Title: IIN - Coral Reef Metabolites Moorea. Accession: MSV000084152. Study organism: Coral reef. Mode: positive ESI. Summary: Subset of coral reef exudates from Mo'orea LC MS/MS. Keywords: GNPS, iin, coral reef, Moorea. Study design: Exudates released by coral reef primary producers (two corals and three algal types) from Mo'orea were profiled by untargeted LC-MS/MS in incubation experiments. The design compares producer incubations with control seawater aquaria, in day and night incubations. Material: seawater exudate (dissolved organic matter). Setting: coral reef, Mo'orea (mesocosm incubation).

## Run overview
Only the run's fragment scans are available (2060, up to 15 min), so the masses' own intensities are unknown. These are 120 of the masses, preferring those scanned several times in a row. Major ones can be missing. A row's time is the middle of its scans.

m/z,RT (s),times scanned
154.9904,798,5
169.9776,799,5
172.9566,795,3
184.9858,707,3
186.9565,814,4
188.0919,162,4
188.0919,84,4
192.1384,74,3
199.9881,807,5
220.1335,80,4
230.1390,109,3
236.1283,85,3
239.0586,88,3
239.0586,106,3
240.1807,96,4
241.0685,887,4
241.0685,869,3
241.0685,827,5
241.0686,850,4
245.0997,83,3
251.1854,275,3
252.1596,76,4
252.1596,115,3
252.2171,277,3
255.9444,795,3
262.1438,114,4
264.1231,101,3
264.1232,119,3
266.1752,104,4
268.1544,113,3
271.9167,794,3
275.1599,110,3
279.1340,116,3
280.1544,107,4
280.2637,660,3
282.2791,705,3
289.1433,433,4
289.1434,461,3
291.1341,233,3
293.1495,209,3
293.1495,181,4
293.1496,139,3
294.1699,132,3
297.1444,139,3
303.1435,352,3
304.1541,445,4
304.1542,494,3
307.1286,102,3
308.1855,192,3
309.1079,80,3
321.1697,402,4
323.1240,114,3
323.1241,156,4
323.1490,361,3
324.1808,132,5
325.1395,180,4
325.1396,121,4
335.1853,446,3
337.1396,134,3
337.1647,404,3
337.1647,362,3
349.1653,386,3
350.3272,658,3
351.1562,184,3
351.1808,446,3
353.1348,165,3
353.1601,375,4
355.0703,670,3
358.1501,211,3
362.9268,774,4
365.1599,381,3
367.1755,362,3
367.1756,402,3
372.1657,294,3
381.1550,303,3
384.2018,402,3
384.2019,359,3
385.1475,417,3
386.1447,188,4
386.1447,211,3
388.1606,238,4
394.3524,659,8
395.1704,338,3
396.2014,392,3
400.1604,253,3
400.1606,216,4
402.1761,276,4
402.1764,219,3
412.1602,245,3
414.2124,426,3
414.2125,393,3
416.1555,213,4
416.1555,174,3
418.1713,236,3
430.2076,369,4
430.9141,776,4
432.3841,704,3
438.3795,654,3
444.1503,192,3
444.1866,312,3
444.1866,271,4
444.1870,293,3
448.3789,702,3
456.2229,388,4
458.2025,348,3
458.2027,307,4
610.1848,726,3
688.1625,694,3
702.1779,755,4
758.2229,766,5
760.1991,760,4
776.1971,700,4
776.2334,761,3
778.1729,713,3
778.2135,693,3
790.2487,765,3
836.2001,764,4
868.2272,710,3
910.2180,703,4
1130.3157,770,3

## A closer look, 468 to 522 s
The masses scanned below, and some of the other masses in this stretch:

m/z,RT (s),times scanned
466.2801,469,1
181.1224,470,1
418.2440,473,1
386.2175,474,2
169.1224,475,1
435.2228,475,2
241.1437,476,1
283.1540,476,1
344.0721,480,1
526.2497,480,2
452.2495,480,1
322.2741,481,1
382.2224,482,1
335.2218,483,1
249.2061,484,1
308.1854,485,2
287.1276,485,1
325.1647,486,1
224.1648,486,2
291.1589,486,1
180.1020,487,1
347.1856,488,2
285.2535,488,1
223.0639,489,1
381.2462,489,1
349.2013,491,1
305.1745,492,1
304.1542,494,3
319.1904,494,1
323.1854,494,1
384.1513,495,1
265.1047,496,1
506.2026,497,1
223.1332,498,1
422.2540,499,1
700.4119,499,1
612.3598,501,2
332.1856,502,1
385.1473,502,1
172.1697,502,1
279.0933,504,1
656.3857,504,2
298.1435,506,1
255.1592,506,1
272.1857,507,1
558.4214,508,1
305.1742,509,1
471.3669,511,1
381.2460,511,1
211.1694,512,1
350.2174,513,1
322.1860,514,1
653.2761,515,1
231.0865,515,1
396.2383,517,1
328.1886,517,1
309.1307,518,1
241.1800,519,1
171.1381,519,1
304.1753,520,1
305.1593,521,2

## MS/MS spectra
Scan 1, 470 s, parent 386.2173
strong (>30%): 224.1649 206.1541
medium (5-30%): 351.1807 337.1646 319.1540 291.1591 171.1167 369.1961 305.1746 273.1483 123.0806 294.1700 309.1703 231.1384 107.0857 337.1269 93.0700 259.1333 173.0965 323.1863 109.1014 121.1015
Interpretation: Ion C19H32NO7+, likely [M+H]+ of C19H31NO7; structure open. (p = 0.89).
Peak assignments: 93.0700 = C7H9+; 107.0857 = C8H11+; 109.1014 = C8H13+; 121.1015 = C9H13+; 123.0806 = C8H11O+; 171.1167 = C13H15+; 173.0965 = C12H13O+; 206.1541 = C13H20NO+; 224.1649 = C13H22NO2+; 259.1333 = C16H19O3+; 273.1483 = C17H21O3+; 291.1591 = C17H23O4+; 294.1700 = C16H24NO4+ (C3H8O3 lost); 305.1746 = C18H25O4+; 309.1703 = C17H25O5+ (C2H7NO2 lost); 319.1540 = C18H23O5+; 323.1863 = C18H27O5+ (CH5NO2 lost); 337.1646 = C18H25O6+; 351.1807 = C19H27O6+ (H2O + NH3 lost)

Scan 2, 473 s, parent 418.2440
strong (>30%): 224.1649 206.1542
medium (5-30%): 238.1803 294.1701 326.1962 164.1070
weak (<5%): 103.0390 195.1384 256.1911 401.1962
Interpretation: Best ion formula, uncertain: C20H36NO8+. (p = 0.74).
Peak assignments: 103.0390 = C4H7O3+; 164.1070 = C10H14NO+; 195.1384 = C12H19O2+; 206.1542 = C13H20NO+; 224.1649 = C13H22NO2+; 238.1803 = C14H24NO2+; 326.1962 = C17H28NO5+ (C3H8O3 lost)

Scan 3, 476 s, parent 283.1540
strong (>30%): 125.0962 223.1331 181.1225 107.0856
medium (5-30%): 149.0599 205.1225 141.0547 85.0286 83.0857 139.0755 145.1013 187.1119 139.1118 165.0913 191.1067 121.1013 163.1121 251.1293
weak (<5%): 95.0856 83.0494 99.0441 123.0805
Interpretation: Ion C15H23O5+, likely [M+H]+ of C15H22O5; structure open. (p = 0.89).
Peak assignments: 83.0494 = C5H7O+; 83.0857 = C6H11+; 85.0286 = C4H5O2+; 95.0856 = C7H11+; 99.0441 = C5H7O2+; 107.0856 = C8H11+; 121.1013 = C9H13+; 123.0805 = C8H11O+; 125.0962 = C8H13O+; 139.0755 = C8H11O2+; 139.1118 = C9H15O+; 141.0547 = C7H9O3+; 145.1013 = C11H13+; 149.0599 = C9H9O2+; 163.1121 = C11H15O+; 165.0913 = C10H13O2+; 181.1225 = C11H17O2+; 187.1119 = C13H15O+; 191.1067 = C12H15O2+ (C3H8O3 lost); 205.1225 = C13H17O2+ (C2H6O3 lost); 223.1331 = C13H19O3+ (C2H4O2 lost)

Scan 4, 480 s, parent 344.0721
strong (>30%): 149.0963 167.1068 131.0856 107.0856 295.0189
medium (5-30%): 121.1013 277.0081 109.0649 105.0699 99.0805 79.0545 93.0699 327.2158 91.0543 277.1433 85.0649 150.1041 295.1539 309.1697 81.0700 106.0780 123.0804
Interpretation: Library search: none. Ranked ion formulas (unconfirmed): C15H19ClNO4S+ 0.10. Fragments with one fitting formula: 131.0856 C10H11+, 123.0804 C8H11O+, 121.1013 C9H13+, 109.0649 C7H9O+, 107.0856 C8H11+, 105.0699 C8H9+, 99.0805 C6H11O+, 93.0699 C7H9+, 91.0543 C7H7+, 85.0649 C5H9O+, 81.0700 C6H9+, 79.0545 C6H7+.

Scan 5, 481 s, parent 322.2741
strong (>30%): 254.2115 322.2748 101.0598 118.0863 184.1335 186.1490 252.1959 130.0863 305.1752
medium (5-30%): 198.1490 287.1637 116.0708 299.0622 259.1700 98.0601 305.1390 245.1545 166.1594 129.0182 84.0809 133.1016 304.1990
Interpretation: Ion C20H36NO2+, likely [M+H]+ of C20H35NO2; structure open. (p = 0.80).
Peak assignments: 84.0809 = C5H10N+; 98.0601 = C5H8NO+; 101.0598 = C5H9O2+; 116.0708 = C5H10NO2+; 118.0863 = C5H12NO2+; 130.0863 = C6H12NO2+; 133.1016 = C10H13+; 166.1594 = C11H20N+; 184.1335 = C10H18NO2+; 186.1490 = C10H20NO2+; 198.1490 = C11H20NO2+; 252.1959 = C15H26NO2+ (C5H10 lost); 254.2115 = C15H28NO2+ (C5H8 lost); 322.2748 = C20H36NO2+ precursor

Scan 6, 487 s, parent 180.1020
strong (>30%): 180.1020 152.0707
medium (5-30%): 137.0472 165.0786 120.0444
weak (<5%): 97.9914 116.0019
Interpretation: [M+H]+ of C10H13NO2; best candidate, uncertain: ethyl 4-(methylamino)benzoate, CCOC(=O)c1ccc(NC)cc1. (p = 0.54). Class: Benzene and substituted derivatives.
Structure candidates for C10H13NO2 [M+H]+, most likely first: ethyl 4-(methylamino)benzoate, CCOC(=O)c1ccc(NC)cc1: 54%; something else: 46%
Peak assignments: 120.0444 = C7H6NO+ (C3H8O lost); 137.0472 = C7H7NO2+•; 152.0707 = C8H10NO2+ (C2H4 lost); 165.0786 = C9H11NO2+•; 180.1020 = C10H14NO2+ precursor

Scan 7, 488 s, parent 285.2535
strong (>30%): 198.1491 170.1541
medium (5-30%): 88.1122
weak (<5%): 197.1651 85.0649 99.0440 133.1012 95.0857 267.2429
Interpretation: [M+H]+ of C16H32N2O2; best candidate, uncertain: N,N'-dipentylhexanediamide, CCCCCNC(=O)CCCCC(=O)NCCCCC. (p = 0.58). Class: Fatty Acyls.
Structure candidates for C16H32N2O2 [M+H]+, most likely first: N,N'-dipentylhexanediamide, CCCCCNC(=O)CCCCC(=O)NCCCCC: 58%; N,N'-bis(3-methylbutyl)hexanediamide, CC(C)CCNC(=O)CCCCC(=O)NCCC(C)C: 6%; something else: 36%
Peak assignments: 85.0649 = C5H9O+; 88.1122 = C5H14N+; 170.1541 = C10H20NO+; 197.1651 = C11H21N2O+ (C5H12O lost); 198.1491 = C11H20NO2+ (C5H13N lost)

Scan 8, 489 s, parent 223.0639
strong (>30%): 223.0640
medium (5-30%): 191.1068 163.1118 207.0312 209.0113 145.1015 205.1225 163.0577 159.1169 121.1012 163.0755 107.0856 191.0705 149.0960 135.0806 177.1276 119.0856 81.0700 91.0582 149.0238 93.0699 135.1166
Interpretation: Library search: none. Formula: undetermined. Fragments with one fitting formula: 135.0806 C9H11O+, 119.0856 C9H11+, 107.0856 C8H11+, 93.0699 C7H9+, 81.0700 C6H9+.

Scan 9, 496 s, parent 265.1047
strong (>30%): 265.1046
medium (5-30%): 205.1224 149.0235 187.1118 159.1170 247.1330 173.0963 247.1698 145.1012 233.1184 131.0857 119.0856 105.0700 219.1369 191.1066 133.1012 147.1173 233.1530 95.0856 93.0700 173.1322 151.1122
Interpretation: Best ion formula, uncertain: C12H18NaO5+. (p = 0.75).
Peak assignments: 93.0700 = C7H9+; 95.0856 = C7H11+; 105.0700 = C8H9+; 119.0856 = C9H11+; 131.0857 = C10H11+; 133.1012 = C10H13+; 145.1012 = C11H13+; 147.1173 = C11H15+; 151.1122 = C10H15O+; 173.0963 = C12H13O+; 191.1066 = C12H15O2+; 265.1046 = C12H18NaO5+ precursor

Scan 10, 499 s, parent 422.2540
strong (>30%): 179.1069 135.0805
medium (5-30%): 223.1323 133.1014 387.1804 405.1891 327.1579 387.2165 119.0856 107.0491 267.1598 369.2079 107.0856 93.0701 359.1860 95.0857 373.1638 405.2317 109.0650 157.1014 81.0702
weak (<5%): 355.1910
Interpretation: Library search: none. Ranked ion formulas (unconfirmed): C23H36NO6+ 0.57. If C23H36NO6+: peaks explained: 387.2165 C23H31O5+, 359.1860 C21H27O5+, 355.1910 C22H27O4+, 267.1598 C15H23O4+, 223.1323 C13H19O3+, 179.1069 C11H15O2+, 157.1014 C12H13+, 135.0805 C9H11O+, 133.1014 C10H13+, 119.0856 C9H11+, 109.0650 C7H9O+, 107.0856 C8H11+, 107.0491 C7H7O+, 95.0857 C7H11+, 93.0701 C7H9+, 81.0702 C6H9+.

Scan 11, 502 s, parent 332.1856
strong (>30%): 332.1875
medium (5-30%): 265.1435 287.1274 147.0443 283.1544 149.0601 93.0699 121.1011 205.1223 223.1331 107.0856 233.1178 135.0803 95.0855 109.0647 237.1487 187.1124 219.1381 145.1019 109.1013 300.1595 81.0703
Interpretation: Best ion formula, uncertain: C19H26NO4+. (p = 0.81).
Peak assignments: 81.0703 = C6H9+; 93.0699 = C7H9+; 95.0855 = C7H11+; 107.0856 = C8H11+; 109.0647 = C7H9O+; 109.1013 = C8H13+; 121.1011 = C9H13+; 135.0803 = C9H11O+; 145.1019 = C11H13+; 147.0443 = C9H7O2+; 149.0601 = C9H9O2+; 187.1124 = C13H15O+; 205.1223 = C13H17O2+; 219.1381 = C14H19O2+; 223.1331 = C13H19O3+; 233.1178 = C14H17O3+ (C5H9NO lost); 237.1487 = C14H21O3+ (C5H5NO lost); 265.1435 = C15H21O4+ (C4H5N lost); 287.1274 = C17H19O4+ (C2H7N lost); 300.1595 = C18H22NO3+ (CH4O lost); 332.1875 = C19H26NO4+ precursor

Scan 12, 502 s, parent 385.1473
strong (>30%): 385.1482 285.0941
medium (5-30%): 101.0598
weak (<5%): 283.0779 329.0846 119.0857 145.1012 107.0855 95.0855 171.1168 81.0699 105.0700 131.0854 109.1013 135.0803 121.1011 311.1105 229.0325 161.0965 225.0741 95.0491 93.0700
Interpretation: Best ion formula, uncertain: C16H26NaO9+. Another ion of the same compound would help confirm this. (p = 0.73).
Peak assignments: 81.0699 = C6H9+; 93.0700 = C7H9+; 95.0491 = C6H7O+; 95.0855 = C7H11+; 101.0598 = C5H9O2+; 105.0700 = C8H9+; 107.0855 = C8H11+; 109.1013 = C8H13+; 119.0857 = C9H11+; 121.1011 = C9H13+; 131.0854 = C10H11+; 135.0803 = C9H11O+; 145.1012 = C11H13+; 161.0965 = C11H13O+; 171.1168 = C13H15+; 225.0741 = C9H14NaO5+; 229.0325 = C7H10NaO7+; 285.0941 = C11H18NaO7+; 311.1105 = C13H20NaO7+ (C3H6O2 lost); 329.0846 = C12H18NaO9+ (C4H8 lost); 385.1482 = C16H26NaO9+ precursor

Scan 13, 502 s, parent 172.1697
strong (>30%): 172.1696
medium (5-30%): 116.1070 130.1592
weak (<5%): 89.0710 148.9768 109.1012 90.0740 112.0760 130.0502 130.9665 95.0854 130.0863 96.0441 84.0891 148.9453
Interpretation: Ion C10H22NO+, likely [M+H]+ of C10H21NO; structure open. (p = 0.91). Class: Carboxylic acids and derivatives. A better scan would help confirm this.
Structure candidates for C10H21NO [M+H]+, most likely first: N,N-Dibutylacetamide, CCCCN(CCCC)C(C)=O: 16%; something else: 84%
Peak assignments: 95.0854 = C7H11+; 109.1012 = C8H13+; 116.1070 = C6H14NO+ (C4H8 lost); 130.1592 = C8H20N+ (C2H2O lost); 172.1696 = C10H22NO+ precursor

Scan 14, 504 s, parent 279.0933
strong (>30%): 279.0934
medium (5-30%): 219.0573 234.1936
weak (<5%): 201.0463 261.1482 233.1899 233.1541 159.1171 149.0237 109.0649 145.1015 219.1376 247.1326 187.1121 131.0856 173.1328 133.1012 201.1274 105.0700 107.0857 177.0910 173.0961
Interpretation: Best ion formula, uncertain: C18H16OP+.

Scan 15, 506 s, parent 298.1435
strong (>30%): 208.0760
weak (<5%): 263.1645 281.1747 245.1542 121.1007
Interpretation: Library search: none. Ranked ion formulas (unconfirmed): C18H20NO3+ 0.85. If right, neutral C18H19NO3, [M+H]+.

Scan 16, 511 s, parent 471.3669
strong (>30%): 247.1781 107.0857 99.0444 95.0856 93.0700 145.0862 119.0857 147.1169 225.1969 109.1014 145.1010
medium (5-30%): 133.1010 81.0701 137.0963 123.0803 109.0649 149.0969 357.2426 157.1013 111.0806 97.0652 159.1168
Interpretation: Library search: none. Formula: undetermined. Fragments with one fitting formula: 159.1168 C12H15+, 157.1013 C12H13+, 147.1169 C11H15+, 145.1010 C11H13+, 145.0862 C7H13O3+, 137.0963 C9H13O+, 133.1010 C10H13+, 123.0803 C8H11O+, 119.0857 C9H11+, 111.0806 C7H11O+, 109.1014 C8H13+, 109.0649 C7H9O+, 107.0857 C8H11+, 99.0444 C5H7O2+, 97.0652 C6H9O+, 95.0856 C7H11+, 93.0700 C7H9+, 81.0701 C6H9+.

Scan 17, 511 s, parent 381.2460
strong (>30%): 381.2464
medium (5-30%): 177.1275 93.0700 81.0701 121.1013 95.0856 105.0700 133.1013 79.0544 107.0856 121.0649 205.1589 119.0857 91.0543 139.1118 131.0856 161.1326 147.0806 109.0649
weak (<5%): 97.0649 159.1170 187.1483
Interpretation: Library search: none. Ranked ion formulas (unconfirmed): C22H37O3S+ 0.54. If C22H37O3S+: peaks explained: 205.1589 C14H21O+, 187.1483 C14H19+, 177.1275 C12H17O+, 161.1326 C12H17+, 159.1170 C12H15+, 147.0806 C10H11O+, 139.1118 C9H15O+, 133.1013 C10H13+, 131.0856 C10H11+, 121.1013 C9H13+, 121.0649 C8H9O+, 119.0857 C9H11+, 109.0649 C7H9O+, 107.0856 C8H11+, 105.0700 C8H9+, 97.0649 C6H9O+, 95.0856 C7H11+, 93.0700 C7H9+, 91.0543 C7H7+, 81.0701 C6H9+, 79.0544 C6H7+.

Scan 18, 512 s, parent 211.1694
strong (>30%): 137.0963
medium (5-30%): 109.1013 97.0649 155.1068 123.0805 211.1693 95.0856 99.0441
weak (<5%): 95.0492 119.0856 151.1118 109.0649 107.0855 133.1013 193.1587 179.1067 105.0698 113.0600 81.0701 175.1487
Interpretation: Composition C13H23O2+; not identified further. (p = 1.00).
Peak assignments: 95.0492 = C6H7O+; 95.0856 = C7H11+; 97.0649 = C6H9O+; 99.0441 = C5H7O2+; 109.0649 = C7H9O+; 109.1013 = C8H13+; 123.0805 = C8H11O+ (C5H12O lost); 137.0963 = C9H13O+ (C4H10O lost); 151.1118 = C10H15O+ (C3H8O lost); 155.1068 = C9H15O2+ (C4H8 lost); 211.1693 = C13H23O2+ precursor

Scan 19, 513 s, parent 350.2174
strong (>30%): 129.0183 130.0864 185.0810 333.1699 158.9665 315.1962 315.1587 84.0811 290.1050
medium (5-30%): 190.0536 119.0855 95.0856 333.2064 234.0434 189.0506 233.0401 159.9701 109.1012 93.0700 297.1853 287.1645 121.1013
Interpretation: Best ion formula, uncertain: C16H32NO7+.

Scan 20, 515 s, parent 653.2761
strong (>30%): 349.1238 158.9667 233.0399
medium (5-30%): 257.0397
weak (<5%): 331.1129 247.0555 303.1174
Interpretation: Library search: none. Ranked ion formulas (unconfirmed): C29H50O12PS+ 0.67. If right, neutral C29H49O12PS, [M+H]+.

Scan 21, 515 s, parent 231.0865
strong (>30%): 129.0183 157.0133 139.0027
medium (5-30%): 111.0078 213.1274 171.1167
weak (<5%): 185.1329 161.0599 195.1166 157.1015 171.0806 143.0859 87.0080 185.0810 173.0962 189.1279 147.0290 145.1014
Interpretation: Composition C10H15O6+; not identified further. (p = 1.00). Class: Carboxylic acids and derivatives.
Peak assignments: 111.0078 = C5H3O3+; 129.0183 = C5H5O4+; 157.0133 = C6H5O5+ (C4H10O lost)

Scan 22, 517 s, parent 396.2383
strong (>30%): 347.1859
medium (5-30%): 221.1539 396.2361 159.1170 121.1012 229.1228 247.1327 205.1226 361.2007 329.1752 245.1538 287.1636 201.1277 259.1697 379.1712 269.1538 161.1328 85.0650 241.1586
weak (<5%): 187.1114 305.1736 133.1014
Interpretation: Ion C21H34NO6+, likely [M+NH4]+ of C21H30O6; structure open. (p = 0.99).
Peak assignments: 85.0650 = C5H9O+; 121.1012 = C9H13+; 133.1014 = C10H13+; 159.1170 = C12H15+; 161.1328 = C12H17+; 187.1114 = C13H15O+; 201.1277 = C14H17O+; 205.1226 = C13H17O2+; 221.1539 = C14H21O2+; 245.1538 = C16H21O2+; 247.1327 = C15H19O3+; 259.1697 = C17H23O2+; 269.1538 = C18H21O2+; 287.1636 = C18H23O3+; 329.1752 = C20H25O4+; 347.1859 = C20H27O5+; 361.2007 = C21H29O5+ (H2O + NH3 lost); 396.2361 = C21H34NO6+ precursor

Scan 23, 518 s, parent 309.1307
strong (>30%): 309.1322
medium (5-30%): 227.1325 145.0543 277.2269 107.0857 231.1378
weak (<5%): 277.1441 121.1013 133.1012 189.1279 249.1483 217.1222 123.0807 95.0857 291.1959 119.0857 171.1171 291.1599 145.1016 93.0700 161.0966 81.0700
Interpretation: Ion C14H22NaO6+, likely [M+Na]+ of C14H22O6; structure open. Another ion of the same compound would help confirm this. (p = 0.71).
Peak assignments: 81.0700 = C6H9+; 93.0700 = C7H9+; 95.0857 = C7H11+; 107.0857 = C8H11+; 119.0857 = C9H11+; 121.1013 = C9H13+; 123.0807 = C8H11O+; 133.1012 = C10H13+; 145.1016 = C11H13+; 161.0966 = C11H13O+; 171.1171 = C13H15+; 189.1279 = C13H17O+; 217.1222 = C14H17O2+; 309.1322 = C14H22NaO6+ precursor

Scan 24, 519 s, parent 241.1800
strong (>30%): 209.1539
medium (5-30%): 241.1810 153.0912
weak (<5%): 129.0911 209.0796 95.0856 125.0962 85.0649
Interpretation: Composition C14H25O3+; not identified further. (p = 1.00).
Peak assignments: 129.0911 = C7H13O2+; 153.0912 = C9H13O2+ (C5H12O lost); 209.1539 = C13H21O2+ (CH4O lost); 241.1810 = C14H25O3+ precursor

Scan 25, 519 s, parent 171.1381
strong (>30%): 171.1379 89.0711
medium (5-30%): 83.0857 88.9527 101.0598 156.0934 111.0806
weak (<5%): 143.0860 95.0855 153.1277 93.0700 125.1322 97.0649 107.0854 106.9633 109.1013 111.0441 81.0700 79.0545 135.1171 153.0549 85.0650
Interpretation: Ion C10H19O2+, likely [M+H]+ of C10H18O2; structure open.

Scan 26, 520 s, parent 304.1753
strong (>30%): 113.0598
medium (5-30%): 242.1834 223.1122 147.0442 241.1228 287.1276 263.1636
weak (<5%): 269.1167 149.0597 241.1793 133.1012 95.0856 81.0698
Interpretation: Comes out with scan 23, and the two masses fit one molecule, C14H22O6, as [M+Na]+ there and [M+NH4]+ here. The ion is then C14H26NO6+.
Structure candidates for C14H22O6 [M+NH4]+, most likely first: C=C(C)C(=O)OCCOCCOCCOC(=O)C(=C)C: 45%; something else: 55%
Peak assignments: 113.0598 = C6H9O2+; 147.0442 = C9H7O2+

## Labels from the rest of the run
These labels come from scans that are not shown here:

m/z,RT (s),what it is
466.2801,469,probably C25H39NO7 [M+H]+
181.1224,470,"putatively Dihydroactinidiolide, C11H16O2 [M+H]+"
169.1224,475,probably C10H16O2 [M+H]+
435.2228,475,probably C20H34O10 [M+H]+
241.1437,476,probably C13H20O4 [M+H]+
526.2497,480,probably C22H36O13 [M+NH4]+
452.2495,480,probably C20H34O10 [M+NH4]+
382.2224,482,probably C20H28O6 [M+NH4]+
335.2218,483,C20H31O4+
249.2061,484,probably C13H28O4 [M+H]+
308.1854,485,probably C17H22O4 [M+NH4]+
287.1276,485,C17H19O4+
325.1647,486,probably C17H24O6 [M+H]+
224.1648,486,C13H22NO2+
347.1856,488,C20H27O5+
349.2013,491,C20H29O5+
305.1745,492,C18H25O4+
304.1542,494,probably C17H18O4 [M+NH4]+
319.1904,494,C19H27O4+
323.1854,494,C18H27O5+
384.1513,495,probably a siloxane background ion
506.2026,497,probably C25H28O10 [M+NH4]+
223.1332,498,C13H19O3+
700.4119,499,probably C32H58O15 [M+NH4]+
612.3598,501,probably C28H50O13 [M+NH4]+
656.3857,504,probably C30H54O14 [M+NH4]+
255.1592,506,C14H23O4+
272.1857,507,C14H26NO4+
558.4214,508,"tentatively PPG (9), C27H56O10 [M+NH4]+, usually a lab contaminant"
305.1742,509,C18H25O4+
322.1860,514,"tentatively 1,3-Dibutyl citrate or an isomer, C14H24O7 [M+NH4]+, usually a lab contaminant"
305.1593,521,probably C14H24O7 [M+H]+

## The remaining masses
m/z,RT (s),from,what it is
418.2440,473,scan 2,tentatively C20H36NO8+
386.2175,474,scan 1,probably C19H31NO7 [M+H]+
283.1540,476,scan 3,probably C15H22O5 [M+H]+
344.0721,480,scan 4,unlabelled
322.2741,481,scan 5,probably C20H35NO2 [M+H]+
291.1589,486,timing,probably [M+H]+ of the molecule that gives 308.1854 (C17H22O4)
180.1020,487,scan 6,"tentatively ethyl 4-(methylamino)benzoate, C10H13NO2 [M+H]+"
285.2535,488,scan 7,"tentatively N,N'-dipentylhexanediamide, C16H32N2O2 [M+H]+, usually a lab contaminant"
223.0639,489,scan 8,unlabelled
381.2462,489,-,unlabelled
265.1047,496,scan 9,tentatively C12H18NaO5+
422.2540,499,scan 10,unlabelled
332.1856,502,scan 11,tentatively C19H26NO4+
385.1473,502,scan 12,tentatively C16H26NaO9+
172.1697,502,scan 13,probably C10H21NO [M+H]+
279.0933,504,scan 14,tentatively C18H16OP+
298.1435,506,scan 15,unlabelled
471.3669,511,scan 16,unlabelled
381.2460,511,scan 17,unlabelled
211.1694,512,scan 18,C13H23O2+
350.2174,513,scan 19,tentatively C16H32NO7+
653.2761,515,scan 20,unlabelled
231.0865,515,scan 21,C10H15O6+
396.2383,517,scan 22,probably C21H30O6 [M+NH4]+
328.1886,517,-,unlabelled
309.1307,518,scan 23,probably C14H22O6 [M+Na]+
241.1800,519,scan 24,C14H25O3+
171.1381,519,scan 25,probably C10H18O2 [M+H]+
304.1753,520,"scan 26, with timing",probably [M+NH4]+ of the molecule that gives 309.1307 (C14H22O6)

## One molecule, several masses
- At 485 s, 2 masses probably come from one molecule, C17H22O4: 308.1854 [M+NH4]+ and 291.1589 [M+H]+.
- At 518 s, 2 masses probably come from one molecule, C14H22O6: 309.1307 [M+Na]+ and 304.1753 [M+NH4]+.